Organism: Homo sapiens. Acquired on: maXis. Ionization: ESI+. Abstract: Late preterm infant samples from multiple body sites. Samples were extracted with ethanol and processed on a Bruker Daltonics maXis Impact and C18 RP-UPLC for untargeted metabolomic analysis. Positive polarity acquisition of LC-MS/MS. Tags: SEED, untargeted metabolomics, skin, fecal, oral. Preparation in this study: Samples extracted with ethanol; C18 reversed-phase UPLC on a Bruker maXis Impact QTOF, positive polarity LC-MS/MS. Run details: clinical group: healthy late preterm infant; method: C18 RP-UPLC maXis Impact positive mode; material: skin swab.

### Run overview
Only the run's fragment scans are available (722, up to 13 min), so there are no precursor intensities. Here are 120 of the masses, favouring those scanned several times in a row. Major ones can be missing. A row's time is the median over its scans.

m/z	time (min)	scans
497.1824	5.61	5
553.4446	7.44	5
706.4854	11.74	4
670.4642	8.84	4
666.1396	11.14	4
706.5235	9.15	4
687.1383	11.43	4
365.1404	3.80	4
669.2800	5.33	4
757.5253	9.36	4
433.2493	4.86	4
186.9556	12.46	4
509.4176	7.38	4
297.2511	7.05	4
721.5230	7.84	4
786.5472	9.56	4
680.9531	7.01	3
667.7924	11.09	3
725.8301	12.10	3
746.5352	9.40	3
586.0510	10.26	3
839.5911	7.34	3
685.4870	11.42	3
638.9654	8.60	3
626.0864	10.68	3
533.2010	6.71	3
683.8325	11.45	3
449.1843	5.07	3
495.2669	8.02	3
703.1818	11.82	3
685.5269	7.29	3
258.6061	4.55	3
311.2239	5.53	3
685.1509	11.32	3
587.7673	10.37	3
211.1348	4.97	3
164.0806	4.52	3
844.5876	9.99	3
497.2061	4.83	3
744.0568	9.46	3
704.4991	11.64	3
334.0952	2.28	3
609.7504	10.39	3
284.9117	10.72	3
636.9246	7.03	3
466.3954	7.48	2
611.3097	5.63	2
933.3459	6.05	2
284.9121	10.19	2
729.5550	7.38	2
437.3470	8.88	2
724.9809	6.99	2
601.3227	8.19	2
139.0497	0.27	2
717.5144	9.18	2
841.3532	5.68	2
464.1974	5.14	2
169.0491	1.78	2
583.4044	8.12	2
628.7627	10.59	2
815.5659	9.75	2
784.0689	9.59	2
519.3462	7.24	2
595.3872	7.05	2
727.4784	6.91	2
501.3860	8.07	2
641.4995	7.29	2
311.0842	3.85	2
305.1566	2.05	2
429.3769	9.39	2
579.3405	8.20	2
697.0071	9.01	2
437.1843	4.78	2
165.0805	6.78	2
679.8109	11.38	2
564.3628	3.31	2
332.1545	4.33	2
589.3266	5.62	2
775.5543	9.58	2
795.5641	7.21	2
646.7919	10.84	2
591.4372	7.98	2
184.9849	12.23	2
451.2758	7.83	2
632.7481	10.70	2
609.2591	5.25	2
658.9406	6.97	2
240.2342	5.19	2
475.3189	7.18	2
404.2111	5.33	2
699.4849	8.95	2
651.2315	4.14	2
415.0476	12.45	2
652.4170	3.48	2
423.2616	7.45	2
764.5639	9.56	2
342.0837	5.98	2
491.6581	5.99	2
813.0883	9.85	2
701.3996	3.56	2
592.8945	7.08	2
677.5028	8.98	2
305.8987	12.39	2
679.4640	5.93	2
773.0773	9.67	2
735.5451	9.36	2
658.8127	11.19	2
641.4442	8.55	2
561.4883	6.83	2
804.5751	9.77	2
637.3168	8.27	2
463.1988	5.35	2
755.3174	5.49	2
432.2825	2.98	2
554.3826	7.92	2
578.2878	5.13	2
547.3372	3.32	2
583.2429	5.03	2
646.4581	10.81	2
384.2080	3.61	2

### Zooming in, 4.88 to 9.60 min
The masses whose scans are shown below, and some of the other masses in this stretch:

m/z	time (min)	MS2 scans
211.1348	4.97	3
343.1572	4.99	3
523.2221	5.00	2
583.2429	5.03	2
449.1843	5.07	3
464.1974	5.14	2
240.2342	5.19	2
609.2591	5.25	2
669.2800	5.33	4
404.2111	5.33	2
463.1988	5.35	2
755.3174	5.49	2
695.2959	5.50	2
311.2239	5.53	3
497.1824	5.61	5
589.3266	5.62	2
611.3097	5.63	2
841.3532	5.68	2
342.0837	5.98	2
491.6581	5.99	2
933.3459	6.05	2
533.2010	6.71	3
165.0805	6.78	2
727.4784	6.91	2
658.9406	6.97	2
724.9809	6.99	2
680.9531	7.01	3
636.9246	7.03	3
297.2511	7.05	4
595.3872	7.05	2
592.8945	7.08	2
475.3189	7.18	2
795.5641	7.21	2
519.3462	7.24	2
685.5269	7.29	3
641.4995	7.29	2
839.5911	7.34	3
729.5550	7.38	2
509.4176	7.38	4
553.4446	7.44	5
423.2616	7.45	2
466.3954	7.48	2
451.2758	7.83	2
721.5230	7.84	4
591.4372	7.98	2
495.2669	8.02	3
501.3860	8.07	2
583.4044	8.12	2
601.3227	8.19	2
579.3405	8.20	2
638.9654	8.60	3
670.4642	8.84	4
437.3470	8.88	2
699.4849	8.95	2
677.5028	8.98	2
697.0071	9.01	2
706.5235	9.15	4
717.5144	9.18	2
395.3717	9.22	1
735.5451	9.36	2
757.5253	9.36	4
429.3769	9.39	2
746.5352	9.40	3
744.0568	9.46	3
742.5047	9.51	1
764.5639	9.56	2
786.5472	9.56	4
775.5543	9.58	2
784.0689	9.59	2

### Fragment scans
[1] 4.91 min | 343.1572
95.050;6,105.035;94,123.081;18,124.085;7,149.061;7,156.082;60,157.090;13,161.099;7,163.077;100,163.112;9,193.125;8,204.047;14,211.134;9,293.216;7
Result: Best ion formula, uncertain: C20H24ClN2O+.
Assigned peaks: m/z 95.050 C6H7O+; m/z 105.035 C7H5O+; m/z 123.081 C8H11O+; m/z 156.082 C11H10N+; m/z 163.112 C11H15O+

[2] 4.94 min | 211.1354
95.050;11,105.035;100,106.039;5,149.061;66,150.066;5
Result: Best ion formula, uncertain: C12H19O3+. This scan alone may not settle the call.
Assigned peaks: m/z 95.050 C6H7O+; m/z 105.035 C7H5O+; m/z 149.061 C9H9O2+

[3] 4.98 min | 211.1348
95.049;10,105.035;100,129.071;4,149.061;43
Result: Likely formula C12H18O3 ([M+H]+, ion C12H19O3+). This scan alone may not settle the call.
Assigned peaks: m/z 95.049 C6H7O+; m/z 105.035 C7H5O+; m/z 129.071 C10H9+; m/z 149.061 C9H9O2+

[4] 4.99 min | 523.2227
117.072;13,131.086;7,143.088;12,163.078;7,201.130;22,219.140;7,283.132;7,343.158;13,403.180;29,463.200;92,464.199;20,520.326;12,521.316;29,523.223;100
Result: Precursor loses C2H4O2 to 463.200, C6H12O6 to 343.158. No confident formula. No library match.

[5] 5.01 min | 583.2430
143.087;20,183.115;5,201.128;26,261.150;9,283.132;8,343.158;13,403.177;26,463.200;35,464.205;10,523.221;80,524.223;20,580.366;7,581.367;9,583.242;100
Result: Best ion formula, uncertain: C26H40NaO13+. This scan alone may not settle the call.
Assigned peaks: m/z 143.087 C11H11+; m/z 201.128 C14H17O+; m/z 343.158 C13H27O10+; m/z 403.177 C20H28NaO7+; m/z 583.242 precursor

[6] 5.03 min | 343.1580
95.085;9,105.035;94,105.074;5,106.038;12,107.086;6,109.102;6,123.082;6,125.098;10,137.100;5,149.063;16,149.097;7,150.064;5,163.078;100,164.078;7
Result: Ion formula C20H23O5+; adduct and structure open. This scan alone may not settle the call. Some main peaks are unassigned, so the spectrum may be mixed.

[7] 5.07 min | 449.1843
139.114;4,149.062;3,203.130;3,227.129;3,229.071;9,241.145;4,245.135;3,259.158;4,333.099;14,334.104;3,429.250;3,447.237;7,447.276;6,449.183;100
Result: Best ion formula, uncertain: C21H30NaO9+. This scan alone may not settle the call.

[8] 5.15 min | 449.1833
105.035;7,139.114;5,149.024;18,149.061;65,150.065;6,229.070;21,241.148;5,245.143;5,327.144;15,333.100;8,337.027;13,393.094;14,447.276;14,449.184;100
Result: Best ion formula, uncertain: C21H30NaO9+. This scan alone may not settle the call.
Assigned peaks: m/z 105.035 C7H5O+; m/z 139.114 C9H15O+; m/z 149.024 C8H5O3+; m/z 149.061 C9H9O2+

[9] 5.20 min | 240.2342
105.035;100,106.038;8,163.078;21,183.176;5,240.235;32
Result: Ion formula C15H30NO+; adduct and structure open. This scan alone may not settle the call.

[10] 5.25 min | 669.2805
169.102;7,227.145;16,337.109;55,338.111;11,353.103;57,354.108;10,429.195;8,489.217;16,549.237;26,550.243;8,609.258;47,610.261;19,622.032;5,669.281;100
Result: Best ion formula, uncertain: C30H46NaO15+.
Assigned peaks: m/z 169.102 C13H13+; m/z 227.145 C16H19O+; m/z 429.195 C17H33O12+; m/z 489.217 C19H37O14+; m/z 669.281 precursor

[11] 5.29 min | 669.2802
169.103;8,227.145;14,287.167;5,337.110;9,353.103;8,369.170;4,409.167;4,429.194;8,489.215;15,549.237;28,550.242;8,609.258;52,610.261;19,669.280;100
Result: Best ion formula, uncertain: C30H46NaO15+. This scan alone may not settle the call.
Assigned peaks: m/z 169.103 C13H13+; m/z 227.145 C16H19O+; m/z 287.167 C18H23O3+; m/z 369.170 C20H26NaO5+; m/z 669.280 precursor

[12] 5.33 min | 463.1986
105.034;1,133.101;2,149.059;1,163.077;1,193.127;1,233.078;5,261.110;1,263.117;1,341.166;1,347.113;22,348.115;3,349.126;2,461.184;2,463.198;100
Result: Likely formula C22H32O9 ([M+Na]+, ion C22H32NaO9+). This scan alone may not settle the call.
Assigned peaks: m/z 105.034 C7H5O+; m/z 133.101 C10H13+; m/z 163.077 C10H11O2+; m/z 233.078 C11H14NaO4+; m/z 347.113 C16H20NaO7+; m/z 463.198 precursor

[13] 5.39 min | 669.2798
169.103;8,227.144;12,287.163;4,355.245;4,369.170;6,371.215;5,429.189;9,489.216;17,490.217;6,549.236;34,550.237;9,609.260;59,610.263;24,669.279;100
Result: Best ion formula, uncertain: C30H46NaO15+.
Assigned peaks: m/z 169.103 C13H13+; m/z 369.170 C20H26NaO5+; m/z 429.189 C22H30NaO7+; m/z 669.279 precursor

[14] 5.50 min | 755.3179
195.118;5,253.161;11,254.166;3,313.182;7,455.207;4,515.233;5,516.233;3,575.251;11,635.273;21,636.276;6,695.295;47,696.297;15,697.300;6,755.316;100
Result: Best ion formula, uncertain: C34H52NaO17+.
Assigned peaks: m/z 195.118 C15H15+; m/z 253.161 C18H21O+; m/z 313.182 C20H25O3+; m/z 755.316 precursor

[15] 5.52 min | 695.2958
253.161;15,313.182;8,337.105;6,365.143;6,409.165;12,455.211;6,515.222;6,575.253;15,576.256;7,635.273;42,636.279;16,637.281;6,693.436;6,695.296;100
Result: Likely formula C32H48O15 ([M+Na]+, ion C32H48NaO15+). This scan alone may not settle the call.
Assigned peaks: m/z 253.161 C18H21O+; m/z 515.222 C26H36NaO9+; m/z 695.296 precursor

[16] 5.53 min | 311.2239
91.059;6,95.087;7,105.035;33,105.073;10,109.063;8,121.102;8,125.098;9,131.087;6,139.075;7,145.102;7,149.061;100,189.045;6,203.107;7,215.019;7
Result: Likely formula C18H30O4 ([M+H]+, ion C18H31O4+).
Assigned peaks: m/z 95.087 C7H11+; m/z 105.035 C7H5O+; m/z 121.102 C9H13+; m/z 125.098 C8H13O+; m/z 131.087 C10H11+; m/z 139.075 C8H11O2+; m/z 145.102 C11H13+; m/z 149.061 C9H9O2+

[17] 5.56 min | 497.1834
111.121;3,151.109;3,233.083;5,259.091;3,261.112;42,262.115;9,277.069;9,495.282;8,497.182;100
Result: Likely formula C25H30O9 ([M+Na]+, ion C25H30NaO9+). This scan alone may not settle the call.
Assigned peaks: m/z 151.109 C8H16NaO+; m/z 233.083 C13H13O4+; m/z 497.182 precursor

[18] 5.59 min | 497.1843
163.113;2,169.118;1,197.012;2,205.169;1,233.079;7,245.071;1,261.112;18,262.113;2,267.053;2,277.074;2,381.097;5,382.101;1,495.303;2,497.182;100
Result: Likely formula C25H30O9 ([M+Na]+, ion C25H30NaO9+). This scan alone may not settle the call.
Assigned peaks: m/z 163.113 C11H15O+; m/z 267.053 C12H11O7+; m/z 277.074 C14H13O6+; m/z 381.097 C19H18NaO7+; m/z 497.182 precursor

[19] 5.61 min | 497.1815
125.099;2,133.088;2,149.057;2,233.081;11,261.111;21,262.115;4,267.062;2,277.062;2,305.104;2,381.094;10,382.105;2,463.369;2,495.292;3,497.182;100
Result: Likely formula C25H30O9 ([M+Na]+, ion C25H30NaO9+). This scan alone may not settle the call.
Assigned peaks: m/z 133.088 C6H13O3+; m/z 149.057 C7H10NaO2+; m/z 267.062 C14H12NaO4+; m/z 305.104 C16H17O6+; m/z 381.094 C19H18NaO7+; m/z 497.182 precursor

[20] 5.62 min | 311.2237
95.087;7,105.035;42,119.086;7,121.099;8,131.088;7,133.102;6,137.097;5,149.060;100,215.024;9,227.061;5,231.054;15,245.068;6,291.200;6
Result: Likely formula C18H30O4 ([M+H]+, ion C18H31O4+).
Assigned peaks: m/z 95.087 C7H11+; m/z 105.035 C7H5O+; m/z 119.086 C9H11+; m/z 133.102 C10H13+; m/z 137.097 C9H13O+; m/z 149.060 C9H9O2+

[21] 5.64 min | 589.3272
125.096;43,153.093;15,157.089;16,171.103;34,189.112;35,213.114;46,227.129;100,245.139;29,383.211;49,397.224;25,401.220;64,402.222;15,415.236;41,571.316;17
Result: Best ion formula, uncertain: C29H49O12+. This ion alone may not settle the call.
Assigned peaks: m/z 125.096 C8H13O+; m/z 153.093 C9H13O2+; m/z 171.103 C9H15O3+; m/z 189.112 C9H17O4+; m/z 213.114 C11H17O4+; m/z 227.129 C12H19O4+; m/z 245.139 C12H21O5+; m/z 383.211 C20H31O7+; m/z 397.224 C21H33O7+; m/z 401.220 C20H33O8+; m/z 415.236 C21H35O8+; m/z 571.316 C29H47O11+ (loss of H2O)

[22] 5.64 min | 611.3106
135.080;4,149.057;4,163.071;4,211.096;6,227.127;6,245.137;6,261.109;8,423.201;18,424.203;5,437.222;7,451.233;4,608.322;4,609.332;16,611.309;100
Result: Best ion formula, uncertain: C29H48NaO12+.
Assigned peaks: m/z 135.080 C9H11O+; m/z 149.057 C7H10NaO2+; m/z 261.109 C13H18NaO4+; m/z 437.222 C23H33O8+; m/z 611.309 precursor

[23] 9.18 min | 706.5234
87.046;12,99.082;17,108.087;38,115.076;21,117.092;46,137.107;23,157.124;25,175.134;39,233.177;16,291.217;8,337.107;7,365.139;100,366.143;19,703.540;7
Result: Best ion formula, uncertain: C41H73NO6P+. This ion alone may not settle the call.

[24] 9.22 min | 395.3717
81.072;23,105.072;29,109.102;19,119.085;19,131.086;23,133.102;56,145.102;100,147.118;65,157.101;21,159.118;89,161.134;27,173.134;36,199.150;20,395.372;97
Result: Best ion formula, uncertain: C29H47+. This scan alone may not settle the call.
Assigned peaks: m/z 105.072 C8H9+; m/z 109.102 C8H13+; m/z 119.085 C9H11+; m/z 131.086 C10H11+; m/z 133.102 C10H13+; m/z 145.102 C11H13+; m/z 147.118 C11H15+; m/z 157.101 C12H13+; m/z 159.118 C12H15+; m/z 161.134 C12H17+; m/z 173.134 C13H17+; m/z 199.150 C15H19+; m/z 395.372 precursor
Chance of each structure: Ikshusterol, CCC(CCC(C)C1CCC2C3C(O)C=C4CC(O)CCC4(C)C3CCC12C)C(C)C as [M+H-2H2O]+ (13%); Stigmast-4-ene-3,6-diol, CCC(CCC(C)C1CCC2C3CC(O)C4=CC(O)CCC4(C)C3CCC12C)C(C)C as [M+H-2H2O]+ (3%); CCC(CCC(C)C1CCC2C3C=CC4=CC=CCC4(C)C3CCC12C)C(C)C as [M+H]+ (3%); none of these (81%)

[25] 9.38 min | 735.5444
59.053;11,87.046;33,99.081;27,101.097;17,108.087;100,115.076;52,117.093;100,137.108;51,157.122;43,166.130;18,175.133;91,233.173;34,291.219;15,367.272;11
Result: Best ion formula, uncertain: C42H76N2O6P+. This scan alone may not settle the call.
Assigned peaks: m/z 87.046 C4H7O2+; m/z 99.081 C6H11O+; m/z 101.097 C6H13O+; m/z 115.076 C6H11O2+; m/z 117.093 C6H13O2+; m/z 157.122 C9H17O2+; m/z 175.133 C9H19O3+

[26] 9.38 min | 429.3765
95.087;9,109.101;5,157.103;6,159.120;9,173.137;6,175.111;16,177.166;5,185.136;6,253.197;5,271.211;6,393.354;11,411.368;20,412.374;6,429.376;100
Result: Likely formula C29H48O2 ([M+H]+, ion C29H49O2+). Class: Steroids and steroid derivatives.
Assigned peaks: m/z 95.087 C7H11+; m/z 109.101 C8H13+; m/z 157.103 C12H13+; m/z 175.111 C12H15O+; m/z 177.166 C13H21+; m/z 393.354 C29H45+ (loss of 2 H2O); m/z 429.376 precursor
Chance of each structure for C29H48O2 [M+H]+: CCC(CCC(C)C1CCC2C3C(=O)C=C4CC(O)CCC4(C)C3CCC12C)C(C)C (9%); CCC(CCC(C)C1CCC2C3C(C=O)=C4CC(O)CCC4(C)C3CCC12C)C(C)C (5%); none of these (86%)

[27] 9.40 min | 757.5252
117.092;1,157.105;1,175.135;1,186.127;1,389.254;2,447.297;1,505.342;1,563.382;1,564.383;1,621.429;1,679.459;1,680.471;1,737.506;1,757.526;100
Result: Best ion formula, uncertain: C42H75N2NaO6P+. This ion alone may not settle the call.
Assigned peaks: m/z 117.092 C6H13O2+; m/z 757.526 precursor

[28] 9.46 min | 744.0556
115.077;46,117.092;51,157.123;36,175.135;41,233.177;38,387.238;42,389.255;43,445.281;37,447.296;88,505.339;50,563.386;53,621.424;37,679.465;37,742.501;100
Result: Fragments with one fitting formula: 115.077 C6H11O2+. No confident formula. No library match.

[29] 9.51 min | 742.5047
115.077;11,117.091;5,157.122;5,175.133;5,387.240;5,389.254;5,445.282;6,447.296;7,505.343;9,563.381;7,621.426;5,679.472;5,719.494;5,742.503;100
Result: Candidate ion formulas, none certain: C40H73NO9P+ 0.24. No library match.

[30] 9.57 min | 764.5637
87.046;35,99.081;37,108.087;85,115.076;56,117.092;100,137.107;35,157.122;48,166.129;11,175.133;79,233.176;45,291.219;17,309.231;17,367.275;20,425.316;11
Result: A weak lead: PC O-36:6, C44H78NO7P, [M+H]+. This scan alone may not settle the call.
Assigned peaks: m/z 87.046 C4H7O2+; m/z 99.081 C6H11O+; m/z 115.076 C6H11O2+; m/z 117.092 C6H13O2+; m/z 157.122 C9H17O2+; m/z 175.133 C9H19O3+; m/z 233.176 C12H25O4+; m/z 425.316 C25H46O3P+

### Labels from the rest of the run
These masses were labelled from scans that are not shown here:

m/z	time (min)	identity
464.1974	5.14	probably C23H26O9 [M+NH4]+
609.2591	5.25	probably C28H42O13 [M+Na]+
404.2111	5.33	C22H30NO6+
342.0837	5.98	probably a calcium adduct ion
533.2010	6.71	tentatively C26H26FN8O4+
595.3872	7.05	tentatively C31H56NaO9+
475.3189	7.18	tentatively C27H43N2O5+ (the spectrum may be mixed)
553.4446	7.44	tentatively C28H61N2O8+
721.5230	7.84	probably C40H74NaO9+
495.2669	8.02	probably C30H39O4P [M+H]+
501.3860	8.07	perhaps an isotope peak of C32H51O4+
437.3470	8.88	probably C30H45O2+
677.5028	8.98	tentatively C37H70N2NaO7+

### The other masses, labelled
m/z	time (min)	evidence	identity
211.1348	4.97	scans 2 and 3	probably C12H18O3 [M+H]+
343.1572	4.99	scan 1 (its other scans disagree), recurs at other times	tentatively C20H24ClN2O+ (perhaps background, or a peak's tail)
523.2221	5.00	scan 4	unlabelled
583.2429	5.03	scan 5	tentatively C26H40NaO13+
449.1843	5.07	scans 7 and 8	tentatively C21H30NaO9+
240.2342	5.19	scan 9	probably C15H30NO+
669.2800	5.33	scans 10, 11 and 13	tentatively C30H46NaO15+
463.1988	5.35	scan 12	probably C22H32O9 [M+Na]+
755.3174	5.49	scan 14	tentatively C34H52NaO17+
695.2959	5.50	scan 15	probably C32H48O15 [M+Na]+
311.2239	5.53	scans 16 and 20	probably C18H30O4 [M+H]+
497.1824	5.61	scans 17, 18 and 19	probably C25H30O9 [M+Na]+
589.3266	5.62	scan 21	tentatively C29H49O12+
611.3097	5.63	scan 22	tentatively C29H48NaO12+
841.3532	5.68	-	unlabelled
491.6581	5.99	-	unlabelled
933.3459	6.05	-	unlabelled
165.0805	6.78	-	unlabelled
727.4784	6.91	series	likely a PEG-type polymer or detergent, in a series with steps of C2H4O
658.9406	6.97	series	likely a PEG-type polymer or detergent, in a series with steps of C2H4O
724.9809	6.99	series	likely a PEG-type polymer or detergent, in a series with steps of C2H4O
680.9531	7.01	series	likely a PEG-type polymer or detergent, in a series with steps of C2H4O
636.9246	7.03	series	likely a PEG-type polymer or detergent, in a series with steps of C2H4O
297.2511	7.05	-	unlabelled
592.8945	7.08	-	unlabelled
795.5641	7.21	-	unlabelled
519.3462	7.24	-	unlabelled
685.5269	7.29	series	likely a PEG-type polymer or detergent, in a series with steps of C2H4O
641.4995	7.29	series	likely a PEG-type polymer or detergent, in a series with steps of C2H4O
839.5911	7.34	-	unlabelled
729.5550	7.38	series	likely a PEG-type polymer or detergent, in a series with steps of C2H4O
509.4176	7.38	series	likely a PEG-type polymer or detergent, in a series with steps of C2H4O
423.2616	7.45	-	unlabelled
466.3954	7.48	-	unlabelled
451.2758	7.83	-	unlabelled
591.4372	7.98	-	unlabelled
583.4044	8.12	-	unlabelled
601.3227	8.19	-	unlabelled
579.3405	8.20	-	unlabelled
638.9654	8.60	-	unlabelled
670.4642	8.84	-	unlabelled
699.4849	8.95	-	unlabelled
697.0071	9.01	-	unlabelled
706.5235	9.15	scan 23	tentatively C41H73NO6P+
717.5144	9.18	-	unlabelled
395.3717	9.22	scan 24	tentatively C29H47+
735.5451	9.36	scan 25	tentatively C42H76N2O6P+
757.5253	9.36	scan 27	tentatively C42H75N2NaO6P+
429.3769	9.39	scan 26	probably C29H48O2 [M+H]+
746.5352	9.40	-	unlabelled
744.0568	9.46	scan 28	unlabelled
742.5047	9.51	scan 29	unlabelled
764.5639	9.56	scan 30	tentatively PC O-36:6, C44H78NO7P [M+H]+
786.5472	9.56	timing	probably [M+Na]+ of the molecule that gives 764.5639 (tentatively PC O-36:6)
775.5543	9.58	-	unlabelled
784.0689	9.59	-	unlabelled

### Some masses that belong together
- At 9.56 min, 2 masses probably come from one molecule, tentatively PC O-36:6 (C44H78NO7P): 764.5639 [M+H]+ and 786.5472 [M+Na]+.